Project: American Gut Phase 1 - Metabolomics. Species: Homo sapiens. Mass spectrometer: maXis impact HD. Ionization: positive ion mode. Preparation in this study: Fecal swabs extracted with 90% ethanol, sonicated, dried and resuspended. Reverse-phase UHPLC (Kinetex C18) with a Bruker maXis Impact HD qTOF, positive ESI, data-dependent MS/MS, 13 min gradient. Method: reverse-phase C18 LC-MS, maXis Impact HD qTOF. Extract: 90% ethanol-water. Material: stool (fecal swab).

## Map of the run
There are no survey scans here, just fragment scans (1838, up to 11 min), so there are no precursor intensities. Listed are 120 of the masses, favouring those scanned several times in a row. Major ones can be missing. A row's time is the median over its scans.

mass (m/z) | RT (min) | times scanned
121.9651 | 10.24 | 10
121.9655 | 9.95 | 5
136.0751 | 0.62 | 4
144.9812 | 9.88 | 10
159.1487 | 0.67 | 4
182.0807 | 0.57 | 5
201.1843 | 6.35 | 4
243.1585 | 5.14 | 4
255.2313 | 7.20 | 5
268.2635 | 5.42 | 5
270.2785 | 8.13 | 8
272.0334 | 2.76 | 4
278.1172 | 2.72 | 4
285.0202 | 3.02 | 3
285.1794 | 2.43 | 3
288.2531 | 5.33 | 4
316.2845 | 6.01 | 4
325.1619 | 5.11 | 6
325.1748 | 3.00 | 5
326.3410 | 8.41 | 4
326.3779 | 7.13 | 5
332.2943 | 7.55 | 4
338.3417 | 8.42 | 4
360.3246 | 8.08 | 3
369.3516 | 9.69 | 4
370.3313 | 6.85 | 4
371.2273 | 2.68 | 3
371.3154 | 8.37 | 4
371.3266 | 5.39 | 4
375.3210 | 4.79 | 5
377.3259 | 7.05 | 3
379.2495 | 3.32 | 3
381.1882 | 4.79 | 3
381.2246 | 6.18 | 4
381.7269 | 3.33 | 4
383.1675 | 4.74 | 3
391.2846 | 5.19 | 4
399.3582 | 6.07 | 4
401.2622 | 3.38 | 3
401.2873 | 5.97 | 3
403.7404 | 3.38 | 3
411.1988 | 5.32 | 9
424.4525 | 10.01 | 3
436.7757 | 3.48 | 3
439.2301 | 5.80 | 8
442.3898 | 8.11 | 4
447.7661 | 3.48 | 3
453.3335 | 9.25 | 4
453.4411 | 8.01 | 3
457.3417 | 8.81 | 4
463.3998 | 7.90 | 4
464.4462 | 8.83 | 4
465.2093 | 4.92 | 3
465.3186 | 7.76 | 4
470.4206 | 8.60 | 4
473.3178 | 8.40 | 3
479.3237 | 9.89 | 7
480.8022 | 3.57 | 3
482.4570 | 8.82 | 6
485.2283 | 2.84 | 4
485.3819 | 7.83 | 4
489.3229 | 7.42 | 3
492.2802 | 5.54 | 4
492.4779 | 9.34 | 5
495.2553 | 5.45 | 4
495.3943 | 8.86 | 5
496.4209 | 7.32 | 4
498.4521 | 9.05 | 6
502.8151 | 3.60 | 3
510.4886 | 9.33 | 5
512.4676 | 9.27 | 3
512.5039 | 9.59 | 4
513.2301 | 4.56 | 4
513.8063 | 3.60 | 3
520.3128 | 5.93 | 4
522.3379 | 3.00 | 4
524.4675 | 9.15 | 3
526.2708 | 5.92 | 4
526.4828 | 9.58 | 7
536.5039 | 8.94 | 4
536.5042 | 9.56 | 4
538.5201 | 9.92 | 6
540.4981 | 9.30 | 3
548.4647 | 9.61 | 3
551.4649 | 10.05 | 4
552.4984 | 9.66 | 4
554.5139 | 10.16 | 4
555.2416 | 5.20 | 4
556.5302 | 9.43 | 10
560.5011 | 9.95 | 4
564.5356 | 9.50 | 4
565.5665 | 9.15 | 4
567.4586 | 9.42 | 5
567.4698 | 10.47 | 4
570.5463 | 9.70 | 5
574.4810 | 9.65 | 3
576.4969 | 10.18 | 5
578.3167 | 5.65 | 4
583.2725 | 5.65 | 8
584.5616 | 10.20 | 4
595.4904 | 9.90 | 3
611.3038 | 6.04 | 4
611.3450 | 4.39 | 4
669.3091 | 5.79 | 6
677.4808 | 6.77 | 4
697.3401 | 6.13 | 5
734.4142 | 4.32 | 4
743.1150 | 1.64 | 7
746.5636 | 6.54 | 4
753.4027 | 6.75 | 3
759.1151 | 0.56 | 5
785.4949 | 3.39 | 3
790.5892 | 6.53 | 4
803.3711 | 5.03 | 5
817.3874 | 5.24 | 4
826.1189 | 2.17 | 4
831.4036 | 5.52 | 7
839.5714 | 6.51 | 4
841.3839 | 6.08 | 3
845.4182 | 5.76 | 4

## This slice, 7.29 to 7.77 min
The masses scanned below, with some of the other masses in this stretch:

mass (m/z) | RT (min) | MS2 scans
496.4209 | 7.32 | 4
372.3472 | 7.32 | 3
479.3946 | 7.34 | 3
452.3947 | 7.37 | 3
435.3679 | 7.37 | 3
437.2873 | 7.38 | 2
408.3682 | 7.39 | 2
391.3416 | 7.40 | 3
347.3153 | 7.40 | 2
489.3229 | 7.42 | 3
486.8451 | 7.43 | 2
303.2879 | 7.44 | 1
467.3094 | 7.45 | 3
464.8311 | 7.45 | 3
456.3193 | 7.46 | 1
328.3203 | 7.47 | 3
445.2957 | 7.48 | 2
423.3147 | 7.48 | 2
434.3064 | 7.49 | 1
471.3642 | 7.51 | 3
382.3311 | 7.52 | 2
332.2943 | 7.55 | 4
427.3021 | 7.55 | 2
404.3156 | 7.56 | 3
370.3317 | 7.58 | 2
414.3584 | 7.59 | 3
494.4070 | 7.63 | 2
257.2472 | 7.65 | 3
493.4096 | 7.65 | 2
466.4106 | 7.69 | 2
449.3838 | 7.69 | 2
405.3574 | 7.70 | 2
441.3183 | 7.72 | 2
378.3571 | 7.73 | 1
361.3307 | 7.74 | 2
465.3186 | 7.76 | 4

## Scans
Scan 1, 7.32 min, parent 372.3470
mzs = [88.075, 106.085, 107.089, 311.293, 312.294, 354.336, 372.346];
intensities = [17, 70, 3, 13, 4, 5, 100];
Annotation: Likely N,N-bis(2-hydroxyethyl)octadecanamide, CCCCCCCCCCCCCCCCCC(=O)N(CCO)CCO or a close isomer (C22H45NO3, [M+H]+). Class: Fatty Acyls.
Assigned peaks: 372.346 C22H46NO3+ precursor | 354.336 C22H44NO2+ loss of H2O | 311.293 C20H39O2+ loss of C2H7NO | 106.085 C4H12NO2+ | 88.075 C4H10NO+

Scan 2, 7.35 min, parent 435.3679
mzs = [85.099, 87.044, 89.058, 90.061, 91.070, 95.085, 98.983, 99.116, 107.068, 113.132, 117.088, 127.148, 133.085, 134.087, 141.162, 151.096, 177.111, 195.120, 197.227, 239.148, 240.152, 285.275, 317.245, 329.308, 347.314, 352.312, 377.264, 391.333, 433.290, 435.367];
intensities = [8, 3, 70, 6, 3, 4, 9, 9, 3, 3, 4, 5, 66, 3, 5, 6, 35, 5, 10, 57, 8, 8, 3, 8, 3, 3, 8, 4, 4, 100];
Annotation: C24H51O6+; most likely C24H50O6 as [M+H]+. No structure assigned. Class: Organooxygen compounds.
Assigned peaks: 435.367 C24H51O6+ precursor | 347.314 C20H43O4+ loss of C4H8O2 | 239.148 C10H23O6+ | 151.096 C6H15O4+ | 127.148 C9H19+ | 113.132 C8H17+ | 99.116 C7H15+ | 95.085 C7H11+ | 87.044 C4H7O2+
Candidates for C24H50O6 [M+H]+, with the chance of each: CCCCCCCCCCCCCCOCCOCCOCCOCCOCCO, p=0.47 | something else, p=0.53

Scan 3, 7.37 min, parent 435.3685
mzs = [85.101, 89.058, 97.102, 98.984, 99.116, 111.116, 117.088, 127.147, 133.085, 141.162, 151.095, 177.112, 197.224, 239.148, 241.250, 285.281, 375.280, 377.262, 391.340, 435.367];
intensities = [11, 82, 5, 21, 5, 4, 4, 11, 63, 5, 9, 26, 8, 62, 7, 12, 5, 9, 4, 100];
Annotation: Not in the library, but it fragments like Laureth-5 (CCCCCCCCCCCCOCCOCCOCCOCCOCCO) offset by +28.0313 = +C2H4. 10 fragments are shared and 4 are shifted. Formula C24H50O6, [M+H]+. Most simply C2H4 more (chain two carbons longer, or two methyls), position undetermined. The scaffold is a hypothesis.
Assigned peaks: 435.367 C24H51O6+ precursor | 239.148 C10H23O6+ | 197.224 C14H29+ | 151.095 C6H15O4+ | 127.147 C9H19+ | 111.116 C8H15+ | 99.116 C7H15+ | 85.101 C6H13+

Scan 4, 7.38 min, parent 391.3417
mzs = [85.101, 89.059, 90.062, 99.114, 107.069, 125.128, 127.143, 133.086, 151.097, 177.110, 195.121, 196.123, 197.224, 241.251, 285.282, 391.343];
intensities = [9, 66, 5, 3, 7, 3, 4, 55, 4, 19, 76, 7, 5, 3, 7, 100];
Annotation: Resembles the [M+H]+ spectrum of 3,6,9,12-Tetraoxatetracosan-1-ol (CCCCCCCCCCCCOCCOCCOCCOCCO, m/z 363.3105); the precursor differs by +C2H4. 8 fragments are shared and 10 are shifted. So [M+H]+ of C22H46O5. Treat the relationship as a lead only.
Assigned peaks: 391.343 C22H47O5+ precursor | 195.121 C8H19O5+ | 107.069 C4H11O3+ | 85.101 C6H13+

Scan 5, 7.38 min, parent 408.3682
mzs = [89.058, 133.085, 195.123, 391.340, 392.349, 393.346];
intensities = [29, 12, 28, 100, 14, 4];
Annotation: Comes out with scan 4, and the two masses fit one molecule, C22H46O5, as [M+H]+ there and [M+NH4]+ here. [M+NH4]+ of C22H46O5; a weak lead is 2-[2-[2-(2-tetradecoxyethoxy)ethoxy]ethoxy]ethanol, CCCCCCCCCCCCCCOCCOCCOCCOCCO or something close to it. Class: Organooxygen compounds.
Assigned peaks: 391.340 C22H47O5+ loss of NH3 | 195.123 C8H19O5+

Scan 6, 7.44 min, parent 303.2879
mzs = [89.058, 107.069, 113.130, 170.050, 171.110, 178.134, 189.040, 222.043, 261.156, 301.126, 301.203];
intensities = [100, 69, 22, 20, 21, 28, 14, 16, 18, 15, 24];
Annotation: Ion formula probably C18H39O3+. This scan alone may not settle the call. Some main peaks are unassigned, so the spectrum may be mixed.

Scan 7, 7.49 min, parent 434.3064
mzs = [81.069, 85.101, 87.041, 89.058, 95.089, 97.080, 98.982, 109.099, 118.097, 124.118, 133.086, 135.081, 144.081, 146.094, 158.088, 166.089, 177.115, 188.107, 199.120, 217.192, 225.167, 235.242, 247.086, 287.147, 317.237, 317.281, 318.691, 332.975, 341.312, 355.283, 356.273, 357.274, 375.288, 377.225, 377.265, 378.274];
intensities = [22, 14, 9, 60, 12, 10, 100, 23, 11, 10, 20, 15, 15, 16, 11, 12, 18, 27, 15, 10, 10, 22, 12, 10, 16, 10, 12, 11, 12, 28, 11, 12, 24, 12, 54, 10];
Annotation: Fragments with one fitting formula: 135.081 C9H11O+, 133.086 C6H13O3+, 118.097 C4H12N3O+, 85.101 C6H13+, 81.069 C6H9+. Possible markers: 133.086 (polyethylene glycol unit).

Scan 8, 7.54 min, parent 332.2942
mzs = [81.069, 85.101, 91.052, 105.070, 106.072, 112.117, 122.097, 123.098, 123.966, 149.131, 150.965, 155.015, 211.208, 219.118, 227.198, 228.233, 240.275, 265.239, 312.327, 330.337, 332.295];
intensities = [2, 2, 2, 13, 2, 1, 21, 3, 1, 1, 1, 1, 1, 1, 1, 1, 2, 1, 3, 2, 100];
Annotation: Ion formula probably C22H38NO+. This scan alone may not settle the call.
Assigned peaks: 332.295 C22H38NO+ precursor | 149.131 C11H17+ | 122.097 C8H12N+ | 105.070 C8H9+ | 85.101 C6H13+ | 81.069 C6H9+

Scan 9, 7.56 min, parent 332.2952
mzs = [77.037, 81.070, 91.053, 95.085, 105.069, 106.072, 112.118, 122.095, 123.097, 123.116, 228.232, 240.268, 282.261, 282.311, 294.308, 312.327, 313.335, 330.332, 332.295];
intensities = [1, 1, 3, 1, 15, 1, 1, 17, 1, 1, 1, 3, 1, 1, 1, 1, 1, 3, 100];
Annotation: C22H38NO+; most likely C22H37NO as [M+H]+. No structure assigned. Class: Fatty Acyls.
Assigned peaks: 332.295 C22H38NO+ precursor | 240.268 C16H34N+ loss of C6H4O | 228.232 C14H30NO+ | 123.116 C9H15+ | 122.095 C8H12N+ | 105.069 C8H9+ | 95.085 C7H11+ | 91.053 C7H7+ | 81.070 C6H9+

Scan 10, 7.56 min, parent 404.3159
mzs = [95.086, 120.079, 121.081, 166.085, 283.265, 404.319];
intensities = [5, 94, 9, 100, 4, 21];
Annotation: [M+H]+, C25H41NO3, O=C(O)C(Cc1ccccc1)NC(=O)CCCCCCCCCCCCCCC, Phe-C16:0 [level 2] The spectrum does not separate it from FA 16:0 amide of phenylalanine.
Assigned peaks: 166.085 C9H12NO2+ | 120.079 C8H10N+ | 95.086 C7H11+

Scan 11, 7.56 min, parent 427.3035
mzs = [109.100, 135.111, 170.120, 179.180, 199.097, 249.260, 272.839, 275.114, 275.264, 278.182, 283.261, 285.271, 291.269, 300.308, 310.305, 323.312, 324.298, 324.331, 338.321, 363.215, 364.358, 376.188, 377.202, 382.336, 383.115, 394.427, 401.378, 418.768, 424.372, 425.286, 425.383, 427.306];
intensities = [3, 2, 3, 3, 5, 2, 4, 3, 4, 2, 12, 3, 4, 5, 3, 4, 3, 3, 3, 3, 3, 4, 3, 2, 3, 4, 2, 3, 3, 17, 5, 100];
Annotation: Fragments with one fitting formula: 135.111 C5H15N2O2+, 109.100 C8H13+.

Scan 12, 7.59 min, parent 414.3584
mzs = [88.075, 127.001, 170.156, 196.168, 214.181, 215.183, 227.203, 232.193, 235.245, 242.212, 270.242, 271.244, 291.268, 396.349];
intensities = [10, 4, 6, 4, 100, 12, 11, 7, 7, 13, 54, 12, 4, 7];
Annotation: The ion is C24H48NO4+. This scan alone may not settle the call.

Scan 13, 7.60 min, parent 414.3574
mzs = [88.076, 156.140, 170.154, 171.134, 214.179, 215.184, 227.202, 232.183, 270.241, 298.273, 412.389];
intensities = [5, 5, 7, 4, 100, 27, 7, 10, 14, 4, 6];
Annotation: The ion is C24H48NO4+.
Assigned peaks: 298.273 C18H36NO2+ | 270.241 C16H32NO2+ | 214.179 C12H24NO2+ | 170.154 C10H20NO+ | 88.076 C4H10NO+

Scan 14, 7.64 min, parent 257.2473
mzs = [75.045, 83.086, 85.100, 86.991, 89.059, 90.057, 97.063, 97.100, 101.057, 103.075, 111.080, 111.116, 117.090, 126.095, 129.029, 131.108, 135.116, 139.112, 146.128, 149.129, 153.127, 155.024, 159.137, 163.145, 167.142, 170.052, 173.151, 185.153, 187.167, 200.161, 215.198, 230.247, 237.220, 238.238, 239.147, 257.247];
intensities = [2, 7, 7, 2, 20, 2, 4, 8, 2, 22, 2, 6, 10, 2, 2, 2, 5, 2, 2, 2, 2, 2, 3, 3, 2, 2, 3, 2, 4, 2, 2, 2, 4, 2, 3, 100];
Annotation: The ion is C16H33O2+.
Assigned peaks: 257.247 C16H33O2+ precursor | 215.198 C13H27O2+ loss of C3H6 | 187.167 C11H23O2+ loss of C5H10 | 185.153 C11H21O2+ loss of C5H12 | 159.137 C9H19O2+ loss of C7H14 | 135.116 C10H15+ | 117.090 C6H13O2+ | 111.116 C8H15+ | 111.080 C7H11O+ | 103.075 C5H11O2+ | 97.100 C7H13+ | 85.100 C6H13+ | 83.086 C6H11+

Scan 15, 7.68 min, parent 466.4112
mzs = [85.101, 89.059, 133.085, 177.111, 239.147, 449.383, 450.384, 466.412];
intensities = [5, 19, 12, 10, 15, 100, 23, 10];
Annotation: [M+NH4]+ of C25H52O6; a weak lead is CCCCCCCCCCCCCCCOCCOCCOCCOCCOCCO or something close to it.
Assigned peaks: 466.412 C25H56NO6+ precursor | 449.383 C25H53O6+ loss of NH3 | 239.147 C10H23O6+ | 85.101 C6H13+

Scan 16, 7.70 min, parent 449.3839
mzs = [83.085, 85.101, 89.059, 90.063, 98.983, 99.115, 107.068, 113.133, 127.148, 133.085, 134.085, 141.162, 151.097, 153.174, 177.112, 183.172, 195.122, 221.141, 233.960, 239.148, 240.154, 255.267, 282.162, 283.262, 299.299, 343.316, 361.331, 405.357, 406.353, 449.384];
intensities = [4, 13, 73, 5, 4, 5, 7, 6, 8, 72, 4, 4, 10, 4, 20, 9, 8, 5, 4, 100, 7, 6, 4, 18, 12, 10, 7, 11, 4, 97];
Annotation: Appears at about the same time as scan 15, and together they fit one molecule, C25H52O6, as [M+NH4]+ there and [M+H]+ here. That would make the ion C25H53O6+.
Assigned peaks: 449.384 C25H53O6+ precursor | 405.357 C23H49O5+ loss of C2H4O | 255.267 C17H35O+ | 239.148 C10H23O6+ | 195.122 C8H19O5+ | 183.172 C12H23O+ | 141.162 C10H21+ | 127.148 C9H19+ | 85.101 C6H13+ | 83.085 C6H11+

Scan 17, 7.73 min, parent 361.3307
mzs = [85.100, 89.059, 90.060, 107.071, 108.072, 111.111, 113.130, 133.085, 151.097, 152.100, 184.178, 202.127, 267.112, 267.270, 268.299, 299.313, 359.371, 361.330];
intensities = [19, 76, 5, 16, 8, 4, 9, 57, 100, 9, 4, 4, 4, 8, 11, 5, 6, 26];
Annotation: The ion is C21H45O4+. This scan alone may not settle the call.

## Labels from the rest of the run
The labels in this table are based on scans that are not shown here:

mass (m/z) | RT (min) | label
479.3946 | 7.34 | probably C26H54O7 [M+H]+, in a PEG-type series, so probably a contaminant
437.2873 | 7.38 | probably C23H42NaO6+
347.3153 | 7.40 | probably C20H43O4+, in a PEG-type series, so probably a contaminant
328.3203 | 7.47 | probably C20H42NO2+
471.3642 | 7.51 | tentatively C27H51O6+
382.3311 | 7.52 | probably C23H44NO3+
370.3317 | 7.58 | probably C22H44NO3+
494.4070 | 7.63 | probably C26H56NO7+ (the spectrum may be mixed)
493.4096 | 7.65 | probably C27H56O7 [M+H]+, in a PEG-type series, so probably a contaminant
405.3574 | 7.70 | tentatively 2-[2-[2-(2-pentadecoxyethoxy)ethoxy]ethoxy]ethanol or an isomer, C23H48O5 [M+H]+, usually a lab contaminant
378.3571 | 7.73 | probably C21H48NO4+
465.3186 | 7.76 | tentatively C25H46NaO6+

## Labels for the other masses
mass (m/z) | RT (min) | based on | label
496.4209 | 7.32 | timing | probably [M+NH4]+ of the molecule that gives 479.3946 (C26H54O7), in a PEG-type series, so probably a contaminant
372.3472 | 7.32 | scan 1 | likely N,N-bis(2-hydroxyethyl)octadecanamide or an isomer, C22H45NO3 [M+H]+, usually a lab contaminant
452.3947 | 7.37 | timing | probably [M+NH4]+ of the molecule that gives 435.3679 (C24H50O6), in a PEG-type series, so probably a contaminant
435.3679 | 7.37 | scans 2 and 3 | probably C24H50O6 [M+H]+, in a PEG-type series, so probably a contaminant
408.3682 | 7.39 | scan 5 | tentatively 2-[2-[2-(2-tetradecoxyethoxy)ethoxy]ethoxy]ethanol or an isomer, C22H46O5 [M+NH4]+, usually a lab contaminant
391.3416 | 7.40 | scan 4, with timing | probably [M+H]+ of the molecule that gives 408.3682 (C22H46O5), usually a lab contaminant
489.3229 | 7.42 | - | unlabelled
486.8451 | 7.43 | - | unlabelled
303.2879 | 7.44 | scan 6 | tentatively C18H39O3+ (the spectrum may be mixed), in a PEG-type series, so probably a contaminant
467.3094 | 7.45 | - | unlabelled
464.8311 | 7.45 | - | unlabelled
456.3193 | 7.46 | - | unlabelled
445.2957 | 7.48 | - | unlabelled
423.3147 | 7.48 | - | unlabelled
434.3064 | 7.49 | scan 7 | unlabelled
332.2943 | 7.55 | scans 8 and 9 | probably C22H37NO [M+H]+
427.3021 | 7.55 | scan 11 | unlabelled
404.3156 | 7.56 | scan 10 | putatively Phe-C16:0 or an isomer, C25H41NO3 [M+H]+
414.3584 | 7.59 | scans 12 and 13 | probably C24H48NO4+
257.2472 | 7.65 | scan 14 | C16H33O2+
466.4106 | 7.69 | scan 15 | tentatively CCCCCCCCCCCCCCCOCCOCCOCCOCCOCCO or an isomer, C25H52O6 [M+NH4]+, usually a lab contaminant
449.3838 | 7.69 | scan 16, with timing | probably [M+H]+ of the molecule that gives 466.4106 (tentatively CCCCCCCCCCCCCCCOCCOCCOCCOCCOCCO or an isomer), usually a lab contaminant
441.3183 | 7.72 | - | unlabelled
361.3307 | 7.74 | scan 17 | probably C21H45O4+, in a PEG-type series, so probably a contaminant

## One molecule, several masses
- At 7.34 min, 2 masses probably come from one molecule, C26H54O7, in a PEG-type series, so probably a contaminant: 479.3946 [M+H]+ and 496.4209 [M+NH4]+.
- At 7.37 min, 2 masses probably come from one molecule, C24H50O6, in a PEG-type series, so probably a contaminant: 435.3679 [M+H]+ and 452.3947 [M+NH4]+.
- At 7.39 min, 2 masses probably come from one molecule, tentatively 2-[2-[2-(2-tetradecoxyethoxy)ethoxy]ethoxy]ethanol or an isomer (C22H46O5), usually a lab contaminant: 408.3682 [M+NH4]+ and 391.3416 [M+H]+.
- At 7.69 min, 2 masses probably come from one molecule, tentatively CCCCCCCCCCCCCCCOCCOCCOCCOCCOCCO or an isomer (C25H52O6), usually a lab contaminant: 466.4106 [M+NH4]+ and 449.3838 [M+H]+.